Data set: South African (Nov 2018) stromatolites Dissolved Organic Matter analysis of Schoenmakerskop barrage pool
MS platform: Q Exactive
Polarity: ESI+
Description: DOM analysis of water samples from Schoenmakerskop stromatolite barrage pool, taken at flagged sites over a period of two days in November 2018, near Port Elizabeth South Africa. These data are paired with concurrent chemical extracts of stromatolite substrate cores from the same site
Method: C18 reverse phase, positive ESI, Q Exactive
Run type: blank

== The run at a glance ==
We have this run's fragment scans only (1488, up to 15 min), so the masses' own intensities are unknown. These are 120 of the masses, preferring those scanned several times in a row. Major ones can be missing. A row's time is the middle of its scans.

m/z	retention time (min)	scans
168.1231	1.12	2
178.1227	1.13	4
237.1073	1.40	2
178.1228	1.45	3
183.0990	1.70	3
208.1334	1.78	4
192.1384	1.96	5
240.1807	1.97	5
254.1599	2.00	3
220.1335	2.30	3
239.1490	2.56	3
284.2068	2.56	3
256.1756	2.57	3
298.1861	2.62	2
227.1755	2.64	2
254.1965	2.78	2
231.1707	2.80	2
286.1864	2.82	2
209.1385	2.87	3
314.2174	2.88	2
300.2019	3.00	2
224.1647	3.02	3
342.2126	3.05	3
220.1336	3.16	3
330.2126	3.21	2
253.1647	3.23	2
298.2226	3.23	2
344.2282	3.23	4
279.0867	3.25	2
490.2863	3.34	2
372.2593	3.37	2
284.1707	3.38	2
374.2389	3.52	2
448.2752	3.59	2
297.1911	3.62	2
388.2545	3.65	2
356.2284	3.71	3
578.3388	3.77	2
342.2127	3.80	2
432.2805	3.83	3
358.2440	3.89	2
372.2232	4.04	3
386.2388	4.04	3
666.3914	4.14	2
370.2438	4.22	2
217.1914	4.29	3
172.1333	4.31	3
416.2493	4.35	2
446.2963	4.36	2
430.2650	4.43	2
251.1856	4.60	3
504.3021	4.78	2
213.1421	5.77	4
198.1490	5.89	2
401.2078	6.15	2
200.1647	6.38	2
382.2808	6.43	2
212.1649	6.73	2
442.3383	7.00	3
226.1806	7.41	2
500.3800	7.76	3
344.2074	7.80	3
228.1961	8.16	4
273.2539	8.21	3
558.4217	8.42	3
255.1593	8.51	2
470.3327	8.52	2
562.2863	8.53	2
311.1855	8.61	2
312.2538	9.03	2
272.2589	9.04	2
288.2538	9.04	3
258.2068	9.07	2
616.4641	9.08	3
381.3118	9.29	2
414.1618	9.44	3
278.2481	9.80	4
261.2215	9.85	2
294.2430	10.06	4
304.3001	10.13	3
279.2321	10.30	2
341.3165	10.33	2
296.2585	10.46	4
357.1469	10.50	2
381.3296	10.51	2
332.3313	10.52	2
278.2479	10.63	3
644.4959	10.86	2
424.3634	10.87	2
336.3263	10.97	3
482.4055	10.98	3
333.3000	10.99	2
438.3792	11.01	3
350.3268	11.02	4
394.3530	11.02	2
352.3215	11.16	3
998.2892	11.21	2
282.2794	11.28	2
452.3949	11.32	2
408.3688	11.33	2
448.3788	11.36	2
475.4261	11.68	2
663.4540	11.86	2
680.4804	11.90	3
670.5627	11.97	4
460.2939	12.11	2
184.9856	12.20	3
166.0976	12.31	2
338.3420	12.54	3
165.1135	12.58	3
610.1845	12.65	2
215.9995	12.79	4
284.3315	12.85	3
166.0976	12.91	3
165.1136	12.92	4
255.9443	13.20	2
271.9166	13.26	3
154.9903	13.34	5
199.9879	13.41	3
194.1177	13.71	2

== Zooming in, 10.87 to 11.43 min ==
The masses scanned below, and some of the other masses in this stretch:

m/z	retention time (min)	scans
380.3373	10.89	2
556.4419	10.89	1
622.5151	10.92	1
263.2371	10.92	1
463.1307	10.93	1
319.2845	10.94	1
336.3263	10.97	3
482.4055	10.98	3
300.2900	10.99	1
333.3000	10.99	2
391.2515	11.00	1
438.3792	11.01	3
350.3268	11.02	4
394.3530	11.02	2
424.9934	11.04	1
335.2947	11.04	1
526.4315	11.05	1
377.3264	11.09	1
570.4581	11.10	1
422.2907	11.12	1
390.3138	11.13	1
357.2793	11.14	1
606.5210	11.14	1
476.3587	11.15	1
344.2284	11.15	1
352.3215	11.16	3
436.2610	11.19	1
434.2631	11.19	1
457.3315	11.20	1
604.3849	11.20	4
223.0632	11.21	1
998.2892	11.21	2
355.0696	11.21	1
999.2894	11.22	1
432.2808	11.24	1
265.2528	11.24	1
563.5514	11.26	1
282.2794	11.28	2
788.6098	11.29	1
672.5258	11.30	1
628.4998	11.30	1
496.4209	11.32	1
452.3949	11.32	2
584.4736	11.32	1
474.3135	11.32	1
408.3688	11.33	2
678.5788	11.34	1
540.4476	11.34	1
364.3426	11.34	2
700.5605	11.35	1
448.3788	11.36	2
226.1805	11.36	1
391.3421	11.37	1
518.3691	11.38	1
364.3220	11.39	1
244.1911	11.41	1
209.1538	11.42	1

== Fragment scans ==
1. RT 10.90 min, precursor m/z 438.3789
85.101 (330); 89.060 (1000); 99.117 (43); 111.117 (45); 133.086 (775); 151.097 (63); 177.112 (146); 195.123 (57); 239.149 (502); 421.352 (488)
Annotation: C23H52NO6+; most likely C23H48O6 as [M+NH4]+. No structure assigned. (p = 0.99). Likely class: Organooxygen compounds.
Peak assignments:
- m/z 421.352 C23H49O6+
- m/z 239.149 C10H23O6+
- m/z 195.123 C8H19O5+
- m/z 151.097 C6H15O4+
- m/z 111.117 C8H15+
- m/z 99.117 C7H15+
- m/z 85.101 C6H13+

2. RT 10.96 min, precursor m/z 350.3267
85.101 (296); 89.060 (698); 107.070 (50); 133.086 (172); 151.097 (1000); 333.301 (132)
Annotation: [M+NH4]+ of C19H40O4; a weak lead is 2-[2-(2-tridecoxyethoxy)ethoxy]ethanol, CCCCCCCCCCCCCOCCOCCOCCO or something close to it. (p = 0.57). Likely class: Organooxygen compounds.
Peak assignments:
- m/z 151.097 C6H15O4+
- m/z 107.070 C4H11O3+
- m/z 85.101 C6H13+

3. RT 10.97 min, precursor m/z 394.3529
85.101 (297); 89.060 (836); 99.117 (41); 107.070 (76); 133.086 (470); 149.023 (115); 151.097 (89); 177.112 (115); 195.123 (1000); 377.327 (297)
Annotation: C21H48NO5+; most likely C21H44O5 as [M+NH4]+. No structure assigned. (p = 0.95). Likely class: Organooxygen compounds.
Peak assignments:
- m/z 377.327 C21H45O5+
- m/z 195.123 C8H19O5+
- m/z 151.097 C6H15O4+
- m/z 107.070 C4H11O3+
- m/z 99.117 C7H15+
- m/z 85.101 C6H13+
Candidates for C21H44O5 [M+NH4]+, with the chance of each:
- 2-[2-[2-(2-tridecoxyethoxy)ethoxy]ethoxy]ethanol, CCCCCCCCCCCCCOCCOCCOCCOCCO (13%)
- 2-[2-[2-(2-tridecan-7-yloxyethoxy)ethoxy]ethoxy]ethanol, CCCCCCC(CCCCCC)OCCOCCOCCOCCO (6%)
- CCCCCCCCCCCC(C)OCCOCCOCCOCCO (in silico) (4%)
- other (77%)

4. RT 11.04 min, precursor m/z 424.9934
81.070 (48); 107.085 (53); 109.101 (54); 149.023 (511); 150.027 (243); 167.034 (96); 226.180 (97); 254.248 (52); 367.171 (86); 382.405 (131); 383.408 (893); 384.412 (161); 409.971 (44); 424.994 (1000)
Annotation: Small ions: 109.101 C8H13+, 107.085 C8H11+, 81.070 C6H9+.

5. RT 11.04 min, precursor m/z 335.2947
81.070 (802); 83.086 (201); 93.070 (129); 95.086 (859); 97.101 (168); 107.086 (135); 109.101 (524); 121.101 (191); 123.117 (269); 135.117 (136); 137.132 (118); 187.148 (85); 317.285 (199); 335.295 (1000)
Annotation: Ion formula C22H39O2+; adduct and structure open. (p = 1.00).
Peak assignments:
- m/z 335.295 C22H39O2+ precursor
- m/z 317.285 C22H37O+
- m/z 137.132 C10H17+
- m/z 135.117 C10H15+
- m/z 123.117 C9H15+
- m/z 121.101 C9H13+
- m/z 109.101 C8H13+
- m/z 107.086 C8H11+
- m/z 97.101 C7H13+
- m/z 95.086 C7H11+
- m/z 93.070 C7H9+
- m/z 83.086 C6H11+
- m/z 81.070 C6H9+

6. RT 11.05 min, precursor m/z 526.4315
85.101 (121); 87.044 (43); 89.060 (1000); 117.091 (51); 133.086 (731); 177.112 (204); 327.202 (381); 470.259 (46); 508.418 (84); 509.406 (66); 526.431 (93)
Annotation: C27H60NO8+; most likely C27H56O8 as [M+NH4]+. No structure assigned. (p = 0.98). Likely class: Organooxygen compounds.
Peak assignments:
- m/z 526.431 C27H60NO8+ precursor
- m/z 509.406 C27H57O8+
- m/z 327.202 C14H31O8+
- m/z 117.091 C6H13O2+
- m/z 87.044 C4H7O2+
- m/z 85.101 C6H13+
Candidates for C27H56O8 [M+NH4]+, with the chance of each:
- CCCCCCCCCCCCCOCCOCCOCCOCCOCCOCCOCCO (19%)
- CCCCCCCCCCCC(C)OCCOCCOCCOCCOCCOCCOCCO (in silico) (10%)
- other (71%)

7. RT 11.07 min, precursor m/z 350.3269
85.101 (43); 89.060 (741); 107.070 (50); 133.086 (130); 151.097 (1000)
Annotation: [M+NH4]+ of C19H40O4; a weak lead is 2-[2-(2-tridecoxyethoxy)ethoxy]ethanol, CCCCCCCCCCCCCOCCOCCOCCO or something close to it. (p = 0.50). Likely class: Organooxygen compounds.
Peak assignments:
- m/z 151.097 C6H15O4+
- m/z 107.070 C4H11O3+
- m/z 85.101 C6H13+

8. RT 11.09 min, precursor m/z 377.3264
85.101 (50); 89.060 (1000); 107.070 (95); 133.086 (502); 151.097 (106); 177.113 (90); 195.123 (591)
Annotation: Comes out with scan 3, and together they fit one molecule, C21H44O5, as [M+NH4]+ there and [M+H]+ here. The ion is then C21H45O5+.
Peak assignments:
- m/z 195.123 C8H19O5+
- m/z 151.097 C6H15O4+
- m/z 107.070 C4H11O3+
- m/z 85.101 C6H13+
Candidates for C21H44O5 [M+H]+, with the chance of each:
- 2-[2-[2-(2-tridecoxyethoxy)ethoxy]ethoxy]ethanol, CCCCCCCCCCCCCOCCOCCOCCOCCO (46%)
- 2-[2-[2-[2-(11-methyldodecoxy)ethoxy]ethoxy]ethoxy]ethanol, CC(C)CCCCCCCCCCOCCOCCOCCOCCO (3%)
- other (51%)

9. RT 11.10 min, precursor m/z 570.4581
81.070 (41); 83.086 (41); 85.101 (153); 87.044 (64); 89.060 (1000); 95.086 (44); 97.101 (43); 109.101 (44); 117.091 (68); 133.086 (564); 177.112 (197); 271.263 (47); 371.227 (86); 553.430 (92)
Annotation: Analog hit: Polidocanol | CCCCCCCCCCCCOCCOCCOCCOCCOCCOCCOCCOCCOCCO | [M+NH4]+ | delta -30.0106 | -CH2O. Likely C29H60O9, observed as [M+NH4]+. The formula is firmer than the structure.
Peak assignments:
- m/z 553.430 C29H61O9+
- m/z 371.227 C16H35O9+
- m/z 271.263 C17H35O2+
- m/z 177.112 C8H17O4+
- m/z 133.086 C6H13O3+
- m/z 117.091 C6H13O2+
- m/z 97.101 C7H13+
- m/z 89.060 C4H9O2+
- m/z 87.044 C4H7O2+
- m/z 85.101 C6H13+
- m/z 83.086 C6H11+

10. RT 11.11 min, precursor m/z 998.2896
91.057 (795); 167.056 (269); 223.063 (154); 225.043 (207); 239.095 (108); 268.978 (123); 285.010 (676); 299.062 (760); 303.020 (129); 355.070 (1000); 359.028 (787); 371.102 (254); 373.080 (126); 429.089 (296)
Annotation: Reads as siloxane background ion. (p = 0.95)

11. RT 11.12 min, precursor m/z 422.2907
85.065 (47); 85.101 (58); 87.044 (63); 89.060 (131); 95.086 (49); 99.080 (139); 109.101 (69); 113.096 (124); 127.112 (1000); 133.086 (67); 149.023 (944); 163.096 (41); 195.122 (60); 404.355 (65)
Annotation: Ion formula C24H40NO5+; adduct and structure open. (p = 0.96).
Peak assignments:
- m/z 195.122 C8H19O5+
- m/z 163.096 C7H15O4+
- m/z 149.023 C8H5O3+
- m/z 127.112 C8H15O+
- m/z 113.096 C7H13O+
- m/z 109.101 C8H13+
- m/z 99.080 C6H11O+
- m/z 95.086 C7H11+
- m/z 87.044 C4H7O2+
- m/z 85.101 C6H13+
- m/z 85.065 C5H9O+

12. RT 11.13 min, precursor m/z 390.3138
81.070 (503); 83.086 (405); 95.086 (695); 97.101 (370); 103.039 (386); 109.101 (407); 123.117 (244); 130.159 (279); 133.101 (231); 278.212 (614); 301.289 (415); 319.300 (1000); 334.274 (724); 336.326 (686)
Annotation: Small ions: 133.101 C10H13+, 130.159 C8H20N+, 123.117 C9H15+, 109.101 C8H13+, 103.039 C4H7O3+, 97.101 C7H13+, 95.086 C7H11+, 83.086 C6H11+, 81.070 C6H9+.

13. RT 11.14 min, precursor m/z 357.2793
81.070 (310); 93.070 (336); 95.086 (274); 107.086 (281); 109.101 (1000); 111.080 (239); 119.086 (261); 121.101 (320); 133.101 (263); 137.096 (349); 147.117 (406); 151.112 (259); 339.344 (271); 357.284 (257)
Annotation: C24H37O2+; most likely C24H36O2 as [M+H]+. No structure assigned. (p = 0.84).
Peak assignments:
- m/z 151.112 C10H15O+
- m/z 147.117 C11H15+
- m/z 137.096 C9H13O+
- m/z 133.101 C10H13+
- m/z 121.101 C9H13+
- m/z 119.086 C9H11+
- m/z 111.080 C7H11O+
- m/z 109.101 C8H13+
- m/z 107.086 C8H11+
- m/z 95.086 C7H11+
- m/z 93.070 C7H9+
- m/z 81.070 C6H9+

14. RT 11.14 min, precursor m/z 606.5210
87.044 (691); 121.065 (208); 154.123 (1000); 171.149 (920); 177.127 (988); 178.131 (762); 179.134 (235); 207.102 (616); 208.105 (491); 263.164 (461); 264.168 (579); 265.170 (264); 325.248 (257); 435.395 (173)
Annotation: Candidate ion formulas, none certain: C36H68N3O4+, score 0.11. Small ions: 171.149 C9H19N2O+, 154.123 C9H16NO+, 121.065 C8H9O+, 87.044 C4H7O2+.

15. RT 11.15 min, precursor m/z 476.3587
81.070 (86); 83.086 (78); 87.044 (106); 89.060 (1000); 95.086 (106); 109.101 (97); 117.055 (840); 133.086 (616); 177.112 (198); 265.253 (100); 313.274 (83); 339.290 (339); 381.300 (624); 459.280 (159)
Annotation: Best ion formula, uncertain: C25H50NO7+. The call may need more than this one scan. (p = 0.59).
Peak assignments:
- m/z 381.300 C23H41O4+
- m/z 339.290 C21H39O3+
- m/z 313.274 C19H37O3+
- m/z 265.253 C18H33O+
- m/z 117.055 C5H9O3+
- m/z 109.101 C8H13+
- m/z 95.086 C7H11+
- m/z 87.044 C4H7O2+
- m/z 83.086 C6H11+
- m/z 81.070 C6H9+

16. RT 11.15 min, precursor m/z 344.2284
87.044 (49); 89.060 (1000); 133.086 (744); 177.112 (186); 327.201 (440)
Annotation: heptaethylene glycol, OCCOCCOCCOCCOCCOCCOCCO or a close isomer (C14H30O8, [M+NH4]+). (p = 0.98). Likely class: Organooxygen compounds.
Peak assignments:
- m/z 327.201 C14H31O8+
- m/z 177.112 C8H17O4+
- m/z 133.086 C6H13O3+
- m/z 89.060 C4H9O2+
- m/z 87.044 C4H7O2+
Candidates for C14H30O8 [M+NH4]+, with the chance of each:
- heptaethylene glycol, OCCOCCOCCOCCOCCOCCOCCO (48%)
- other (52%)

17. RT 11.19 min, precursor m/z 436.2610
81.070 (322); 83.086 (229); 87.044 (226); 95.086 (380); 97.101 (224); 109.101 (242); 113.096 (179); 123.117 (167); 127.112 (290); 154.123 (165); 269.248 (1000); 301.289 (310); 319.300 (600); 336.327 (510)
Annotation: Small ions: 154.123 C9H16NO+, 127.112 C8H15O+, 123.117 C9H15+, 113.096 C7H13O+, 109.101 C8H13+, 97.101 C7H13+, 95.086 C7H11+, 87.044 C4H7O2+, 83.086 C6H11+, 81.070 C6H9+.

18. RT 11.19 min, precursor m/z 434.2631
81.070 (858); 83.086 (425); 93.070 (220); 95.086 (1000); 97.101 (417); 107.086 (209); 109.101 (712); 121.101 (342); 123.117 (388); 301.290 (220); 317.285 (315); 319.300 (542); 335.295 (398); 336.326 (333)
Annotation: Small ions: 123.117 C9H15+, 121.101 C9H13+, 109.101 C8H13+, 107.086 C8H11+, 97.101 C7H13+, 95.086 C7H11+, 93.070 C7H9+, 83.086 C6H11+, 81.070 C6H9+.

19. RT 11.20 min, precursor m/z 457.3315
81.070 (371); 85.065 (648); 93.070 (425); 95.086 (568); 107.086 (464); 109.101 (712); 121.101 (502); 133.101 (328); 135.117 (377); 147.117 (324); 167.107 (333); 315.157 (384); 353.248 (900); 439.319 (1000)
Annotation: Ion formula C29H45O4+; adduct and structure open. (p = 0.99).
Peak assignments:
- m/z 353.248 C24H33O2+
- m/z 167.107 C10H15O2+
- m/z 147.117 C11H15+
- m/z 135.117 C10H15+
- m/z 133.101 C10H13+
- m/z 121.101 C9H13+
- m/z 109.101 C8H13+
- m/z 107.086 C8H11+
- m/z 95.086 C7H11+
- m/z 93.070 C7H9+
- m/z 85.065 C5H9O+
- m/z 81.070 C6H9+

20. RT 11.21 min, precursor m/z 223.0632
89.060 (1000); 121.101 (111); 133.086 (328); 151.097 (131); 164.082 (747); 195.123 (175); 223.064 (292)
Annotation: Reads as siloxane background ion. A better scan would help confirm this. (p = 0.93)

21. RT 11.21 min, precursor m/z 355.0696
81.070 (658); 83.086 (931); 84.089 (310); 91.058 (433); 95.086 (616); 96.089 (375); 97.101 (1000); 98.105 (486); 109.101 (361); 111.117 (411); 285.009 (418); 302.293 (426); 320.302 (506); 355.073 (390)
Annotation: Reads as siloxane background ion. A better scan would help confirm this. (p = 0.93)

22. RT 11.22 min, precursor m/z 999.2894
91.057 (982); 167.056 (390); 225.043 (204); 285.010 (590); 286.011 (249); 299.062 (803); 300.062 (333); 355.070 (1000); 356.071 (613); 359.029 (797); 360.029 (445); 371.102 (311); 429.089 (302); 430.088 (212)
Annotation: Reads as siloxane background ion. (p = 0.95)

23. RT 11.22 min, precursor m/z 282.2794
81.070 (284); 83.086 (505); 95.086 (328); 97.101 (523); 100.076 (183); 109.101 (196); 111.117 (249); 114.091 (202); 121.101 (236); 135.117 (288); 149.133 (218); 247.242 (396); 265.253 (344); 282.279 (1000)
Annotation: Ion formula C18H36NO+; adduct and structure open. (p = 1.00). Likely class: Fatty Acyls.
Peak assignments:
- m/z 282.279 C18H36NO+ precursor
- m/z 265.253 C18H33O+
- m/z 247.242 C18H31+
- m/z 149.133 C11H17+
- m/z 135.117 C10H15+
- m/z 121.101 C9H13+
- m/z 114.091 C6H12NO+
- m/z 111.117 C8H15+
- m/z 109.101 C8H13+
- m/z 100.076 C5H10NO+
- m/z 97.101 C7H13+
- m/z 95.086 C7H11+
- m/z 83.086 C6H11+
- m/z 81.070 C6H9+

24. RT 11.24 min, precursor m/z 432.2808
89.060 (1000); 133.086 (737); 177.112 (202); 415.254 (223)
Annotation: [M+NH4]+ of C18H38O10, probably Nonaethylene glycol, OCCOCCOCCOCCOCCOCCOCCOCCOCCO. (p = 0.88). Likely class: Organooxygen compounds.
Peak assignments:
- m/z 415.254 C18H39O10+
- m/z 177.112 C8H17O4+ (piece *CCOCCOCCOCCO)
- m/z 133.086 C6H13O3+ (piece *CCOCCOCCO)
- m/z 89.060 C4H9O2+ (piece *CCOCCO)
Candidates for C18H38O10 [M+NH4]+, with the chance of each:
- Nonaethylene glycol, OCCOCCOCCOCCOCCOCCOCCOCCOCCO (88%)
- other (12%)

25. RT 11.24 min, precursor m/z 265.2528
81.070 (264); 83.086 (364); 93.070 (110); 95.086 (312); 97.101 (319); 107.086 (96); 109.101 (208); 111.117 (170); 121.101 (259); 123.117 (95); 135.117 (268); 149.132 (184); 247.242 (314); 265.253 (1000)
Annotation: Ion formula C18H33O+; adduct and structure open. (p = 1.00). Likely class: Fatty Acyls.
Peak assignments:
- m/z 265.253 C18H33O+ precursor
- m/z 247.242 C18H31+
- m/z 149.132 C11H17+
- m/z 135.117 C10H15+
- m/z 123.117 C9H15+
- m/z 121.101 C9H13+
- m/z 111.117 C8H15+
- m/z 109.101 C8H13+
- m/z 107.086 C8H11+
- m/z 97.101 C7H13+
- m/z 95.086 C7H11+
- m/z 93.070 C7H9+
- m/z 83.086 C6H11+
- m/z 81.070 C6H9+

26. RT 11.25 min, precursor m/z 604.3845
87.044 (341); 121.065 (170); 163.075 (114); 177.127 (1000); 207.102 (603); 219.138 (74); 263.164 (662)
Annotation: [M+NH4]+ of C34H50O8, probably Cc1cc(CCC(=O)OCCOCCOCCOC(=O)CCc2cc(C)c(O)c(C(C)(C)C)c2)cc(C(C)(C)C)c1O. (p = 0.85). Likely class: Benzene and substituted derivatives.
Peak assignments:
- m/z 263.164 C16H23O3+ (piece *CCOC(=O)CCc1cc(C)c(O)c(C(C)(C)C)c1)
- m/z 219.138 C14H19O2+ (piece *C(=O)CCc1cc(C)c(O)c(C(C)(C)C)c1)
- m/z 207.102 C12H15O3+
- m/z 177.127 C12H17O+ (piece *Cc1cc(C)c(O)c(C(C)(C)C)c1)
- m/z 163.075 C10H11O2+
- m/z 121.065 C8H9O+
- m/z 87.044 C4H7O2+
Candidates for C34H50O8 [M+NH4]+, with the chance of each:
- Cc1cc(CCC(=O)OCCOCCOCCOC(=O)CCc2cc(C)c(O)c(C(C)(C)C)c2)cc(C(C)(C)C)c1O (85%)
- other (15%)

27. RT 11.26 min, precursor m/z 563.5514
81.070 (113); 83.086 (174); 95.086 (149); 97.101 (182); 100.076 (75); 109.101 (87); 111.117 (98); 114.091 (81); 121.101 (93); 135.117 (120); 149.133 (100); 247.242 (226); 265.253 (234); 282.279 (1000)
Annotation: Ion formula C36H71N2O2+; adduct and structure open. (p = 1.00). Likely class: Fatty Acyls.
Peak assignments:
- m/z 282.279 C18H36NO+
- m/z 265.253 C18H33O+
- m/z 247.242 C18H31+
- m/z 149.133 C11H17+
- m/z 135.117 C10H15+
- m/z 121.101 C9H13+
- m/z 114.091 C6H12NO+
- m/z 111.117 C8H15+
- m/z 109.101 C8H13+
- m/z 100.076 C5H10NO+
- m/z 97.101 C7H13+
- m/z 95.086 C7H11+
- m/z 83.086 C6H11+
- m/z 81.070 C6H9+

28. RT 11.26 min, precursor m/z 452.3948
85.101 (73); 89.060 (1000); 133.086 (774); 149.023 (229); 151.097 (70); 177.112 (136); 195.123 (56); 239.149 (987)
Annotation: Likely CCCCCCCCCCCCCCOCCOCCOCCOCCOCCO or a close isomer (C24H50O6, [M+NH4]+). (p = 0.74). Likely class: Organooxygen compounds.
Peak assignments:
- m/z 239.149 C10H23O6+
- m/z 195.123 C8H19O5+
- m/z 151.097 C6H15O4+
- m/z 85.101 C6H13+

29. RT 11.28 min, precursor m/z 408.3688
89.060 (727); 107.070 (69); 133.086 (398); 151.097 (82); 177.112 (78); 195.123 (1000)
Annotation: [M+NH4]+ of C22H46O5; a weak lead is 2-[2-[2-(2-tetradecoxyethoxy)ethoxy]ethoxy]ethanol, CCCCCCCCCCCCCCOCCOCCOCCOCCO or something close to it. (p = 0.64). Likely class: Organooxygen compounds.
Peak assignments:
- m/z 195.123 C8H19O5+
- m/z 151.097 C6H15O4+
- m/z 107.070 C4H11O3+

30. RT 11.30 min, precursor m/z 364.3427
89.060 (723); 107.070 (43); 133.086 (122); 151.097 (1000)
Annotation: [M+NH4]+ of C20H42O4; a weak lead is 2-[2-(2-tetradecoxyethoxy)ethoxy]ethanol, CCCCCCCCCCCCCCOCCOCCOCCO or something close to it. (p = 0.61). Likely class: Organooxygen compounds.
Peak assignments:
- m/z 151.097 C6H15O4+
- m/z 107.070 C4H11O3+

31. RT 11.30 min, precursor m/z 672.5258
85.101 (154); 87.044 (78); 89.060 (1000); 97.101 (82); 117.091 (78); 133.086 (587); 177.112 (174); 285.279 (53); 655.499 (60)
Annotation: [M+NH4]+ of C34H70O11; a weak lead is CCCCCCCCCCCCCCOCCOCCOCCOCCOCCOCCOCCOCCOCCOCCO or something close to it. (p = 0.56). Likely class: Organooxygen compounds.
Peak assignments:
- m/z 655.499 C34H71O11+
- m/z 285.279 C18H37O2+
- m/z 177.112 C8H17O4+
- m/z 133.086 C6H13O3+
- m/z 117.091 C6H13O2+
- m/z 97.101 C7H13+
- m/z 89.060 C4H9O2+
- m/z 87.044 C4H7O2+
- m/z 85.101 C6H13+

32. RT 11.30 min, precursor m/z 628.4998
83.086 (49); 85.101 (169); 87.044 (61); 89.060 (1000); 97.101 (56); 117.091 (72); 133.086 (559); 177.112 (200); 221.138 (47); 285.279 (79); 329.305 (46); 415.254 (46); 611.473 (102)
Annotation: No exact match. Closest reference: Polidocanol, CCCCCCCCCCCCOCCOCCOCCOCCOCCOCCOCCOCCOCCO ([M+NH4]+ 600.4681), shifted by +28.0313 (+C2H4). So [M+NH4]+ of C32H66O10. Most simply C2H4 more (chain two carbons longer, or two methyls), position undetermined.
Peak assignments:
- m/z 611.473 C32H67O10+
- m/z 415.254 C18H39O10+
- m/z 329.305 C20H41O3+
- m/z 285.279 C18H37O2+
- m/z 221.138 C10H21O5+
- m/z 177.112 C8H17O4+
- m/z 133.086 C6H13O3+
- m/z 117.091 C6H13O2+
- m/z 97.101 C7H13+
- m/z 89.060 C4H9O2+
- m/z 87.044 C4H7O2+
- m/z 85.101 C6H13+
- m/z 83.086 C6H11+

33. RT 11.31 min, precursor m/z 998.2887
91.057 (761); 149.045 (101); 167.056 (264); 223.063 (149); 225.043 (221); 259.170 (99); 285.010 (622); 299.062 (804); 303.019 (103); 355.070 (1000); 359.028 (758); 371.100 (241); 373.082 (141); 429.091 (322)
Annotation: Reads as siloxane background ion. (p = 0.95)

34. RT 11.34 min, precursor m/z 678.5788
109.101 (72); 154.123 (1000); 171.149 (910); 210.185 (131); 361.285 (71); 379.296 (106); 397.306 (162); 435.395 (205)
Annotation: Candidate ion formulas, none certain: C40H76N3O5+, score 0.29. Small ions: 171.149 C9H19N2O+, 154.123 C9H16NO+, 109.101 C8H13+.

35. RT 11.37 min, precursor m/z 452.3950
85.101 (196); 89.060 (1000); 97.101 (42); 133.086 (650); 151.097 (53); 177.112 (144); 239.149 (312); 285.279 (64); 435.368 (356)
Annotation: C24H54NO6+; most likely C24H50O6 as [M+NH4]+. No structure assigned. (p = 0.96). Likely class: Organooxygen compounds.
Peak assignments:
- m/z 435.368 C24H51O6+
- m/z 239.149 C10H23O6+
- m/z 151.097 C6H15O4+
- m/z 97.101 C7H13+
- m/z 85.101 C6H13+
Candidates for C24H50O6 [M+NH4]+, with the chance of each:
- CCCCCCCCCCCCCCOCCOCCOCCOCCOCCO (54%)
- other (46%)

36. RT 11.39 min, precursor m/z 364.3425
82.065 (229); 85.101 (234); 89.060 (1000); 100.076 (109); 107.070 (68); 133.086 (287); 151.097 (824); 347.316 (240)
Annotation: Ion formula C20H46NO4+; adduct and structure open. (p = 1.00). Likely class: Organooxygen compounds.
Peak assignments:
- m/z 347.316 C20H43O4+
- m/z 151.097 C6H15O4+
- m/z 107.070 C4H11O3+
- m/z 85.101 C6H13+

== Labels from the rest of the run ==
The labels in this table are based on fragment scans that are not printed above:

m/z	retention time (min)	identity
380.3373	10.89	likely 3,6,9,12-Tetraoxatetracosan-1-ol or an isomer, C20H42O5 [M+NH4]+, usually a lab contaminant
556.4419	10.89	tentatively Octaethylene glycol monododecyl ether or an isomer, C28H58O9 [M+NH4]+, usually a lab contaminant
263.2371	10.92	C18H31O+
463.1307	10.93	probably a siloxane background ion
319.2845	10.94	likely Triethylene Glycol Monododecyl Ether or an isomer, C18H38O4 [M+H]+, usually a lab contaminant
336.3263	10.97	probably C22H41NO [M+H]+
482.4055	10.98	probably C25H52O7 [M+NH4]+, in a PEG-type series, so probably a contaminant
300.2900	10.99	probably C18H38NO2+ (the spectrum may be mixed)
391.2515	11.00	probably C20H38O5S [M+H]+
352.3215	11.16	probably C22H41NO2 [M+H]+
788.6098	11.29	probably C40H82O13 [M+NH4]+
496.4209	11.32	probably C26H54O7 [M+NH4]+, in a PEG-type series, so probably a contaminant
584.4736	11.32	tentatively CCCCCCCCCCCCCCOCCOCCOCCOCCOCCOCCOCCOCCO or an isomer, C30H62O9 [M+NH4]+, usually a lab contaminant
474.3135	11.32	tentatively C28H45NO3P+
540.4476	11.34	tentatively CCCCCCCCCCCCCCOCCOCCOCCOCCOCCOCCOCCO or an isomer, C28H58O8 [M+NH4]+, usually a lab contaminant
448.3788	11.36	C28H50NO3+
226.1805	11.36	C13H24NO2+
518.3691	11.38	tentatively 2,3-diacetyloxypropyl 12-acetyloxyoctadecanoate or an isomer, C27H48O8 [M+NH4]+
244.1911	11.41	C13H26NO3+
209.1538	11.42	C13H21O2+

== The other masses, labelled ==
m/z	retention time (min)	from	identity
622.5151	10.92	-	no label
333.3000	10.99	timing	probably [M+H]+ of the molecule that gives 350.3268 (tentatively 2-[2-(2-tridecoxyethoxy)ethoxy]ethanol or an isomer), usually a lab contaminant
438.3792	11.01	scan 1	probably C23H48O6 [M+NH4]+, in a PEG-type series, so probably a contaminant
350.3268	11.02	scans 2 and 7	tentatively 2-[2-(2-tridecoxyethoxy)ethoxy]ethanol or an isomer, C19H40O4 [M+NH4]+, usually a lab contaminant
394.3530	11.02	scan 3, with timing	probably [M+NH4]+ of the molecule that gives 377.3264 (C21H44O5)
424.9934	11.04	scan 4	no label
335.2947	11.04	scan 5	C22H39O2+
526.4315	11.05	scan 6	probably C27H56O8 [M+NH4]+, in a PEG-type series, so probably a contaminant
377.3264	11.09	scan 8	probably C21H44O5 [M+H]+
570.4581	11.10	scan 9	probably C29H60O9 [M+NH4]+, in a PEG-type series, so probably a contaminant
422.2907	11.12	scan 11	C24H40NO5+
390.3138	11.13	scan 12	no label
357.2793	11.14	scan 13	probably C24H36O2 [M+H]+
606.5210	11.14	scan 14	no label
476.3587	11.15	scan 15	tentatively C25H50NO7+
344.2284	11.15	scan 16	heptaethylene glycol or an isomer, C14H30O8 [M+NH4]+, usually a lab contaminant
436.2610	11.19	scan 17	no label
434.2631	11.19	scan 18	no label
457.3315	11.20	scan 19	C29H45O4+
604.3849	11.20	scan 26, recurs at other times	likely Cc1cc(CCC(=O)OCCOCCOCCOC(=O)CCc2cc(C)c(O)c(C(C)(C)C)c2)cc(C(C)(C)C)c1O, C34H50O8 [M+NH4]+, usually a lab contaminant (perhaps background, or a peak's tail)
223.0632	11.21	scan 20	probably a siloxane background ion
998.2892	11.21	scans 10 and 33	probably a siloxane background ion
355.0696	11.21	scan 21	probably a siloxane background ion
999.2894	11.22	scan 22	probably a siloxane background ion
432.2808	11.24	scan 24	likely Nonaethylene glycol, C18H38O10 [M+NH4]+, usually a lab contaminant
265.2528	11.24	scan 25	C18H33O+
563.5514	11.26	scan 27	C36H71N2O2+
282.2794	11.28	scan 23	C18H36NO+
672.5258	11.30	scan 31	tentatively CCCCCCCCCCCCCCOCCOCCOCCOCCOCCOCCOCCOCCOCCOCCO or an isomer, C34H70O11 [M+NH4]+, usually a lab contaminant
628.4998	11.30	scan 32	probably C32H66O10 [M+NH4]+, in a PEG-type series, so probably a contaminant
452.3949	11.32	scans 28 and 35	likely CCCCCCCCCCCCCCOCCOCCOCCOCCOCCO or an isomer, C24H50O6 [M+NH4]+, usually a lab contaminant
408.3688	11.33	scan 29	tentatively 2-[2-[2-(2-tetradecoxyethoxy)ethoxy]ethoxy]ethanol or an isomer, C22H46O5 [M+NH4]+, usually a lab contaminant
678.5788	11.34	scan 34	no label
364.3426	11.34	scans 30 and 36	tentatively 2-[2-(2-tetradecoxyethoxy)ethoxy]ethanol or an isomer, C20H42O4 [M+NH4]+, usually a lab contaminant
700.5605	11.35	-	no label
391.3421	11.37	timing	probably [M+H]+ of the molecule that gives 408.3688 (C22H46O5), usually a lab contaminant
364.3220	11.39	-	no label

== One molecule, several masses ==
- At 11.02 min, 2 masses probably come from one molecule, tentatively 2-[2-(2-tridecoxyethoxy)ethoxy]ethanol or an isomer (C19H40O4), usually a lab contaminant: 350.3268 [M+NH4]+ and 333.3000 [M+H]+.
- At 11.09 min, 2 masses probably come from one molecule, C21H44O5: 377.3264 [M+H]+ and 394.3530 [M+NH4]+.
- At 11.33 min, 2 masses probably come from one molecule, tentatively 2-[2-[2-(2-tetradecoxyethoxy)ethoxy]ethoxy]ethanol or an isomer (C22H46O5), usually a lab contaminant: 408.3688 [M+NH4]+ and 391.3421 [M+H]+.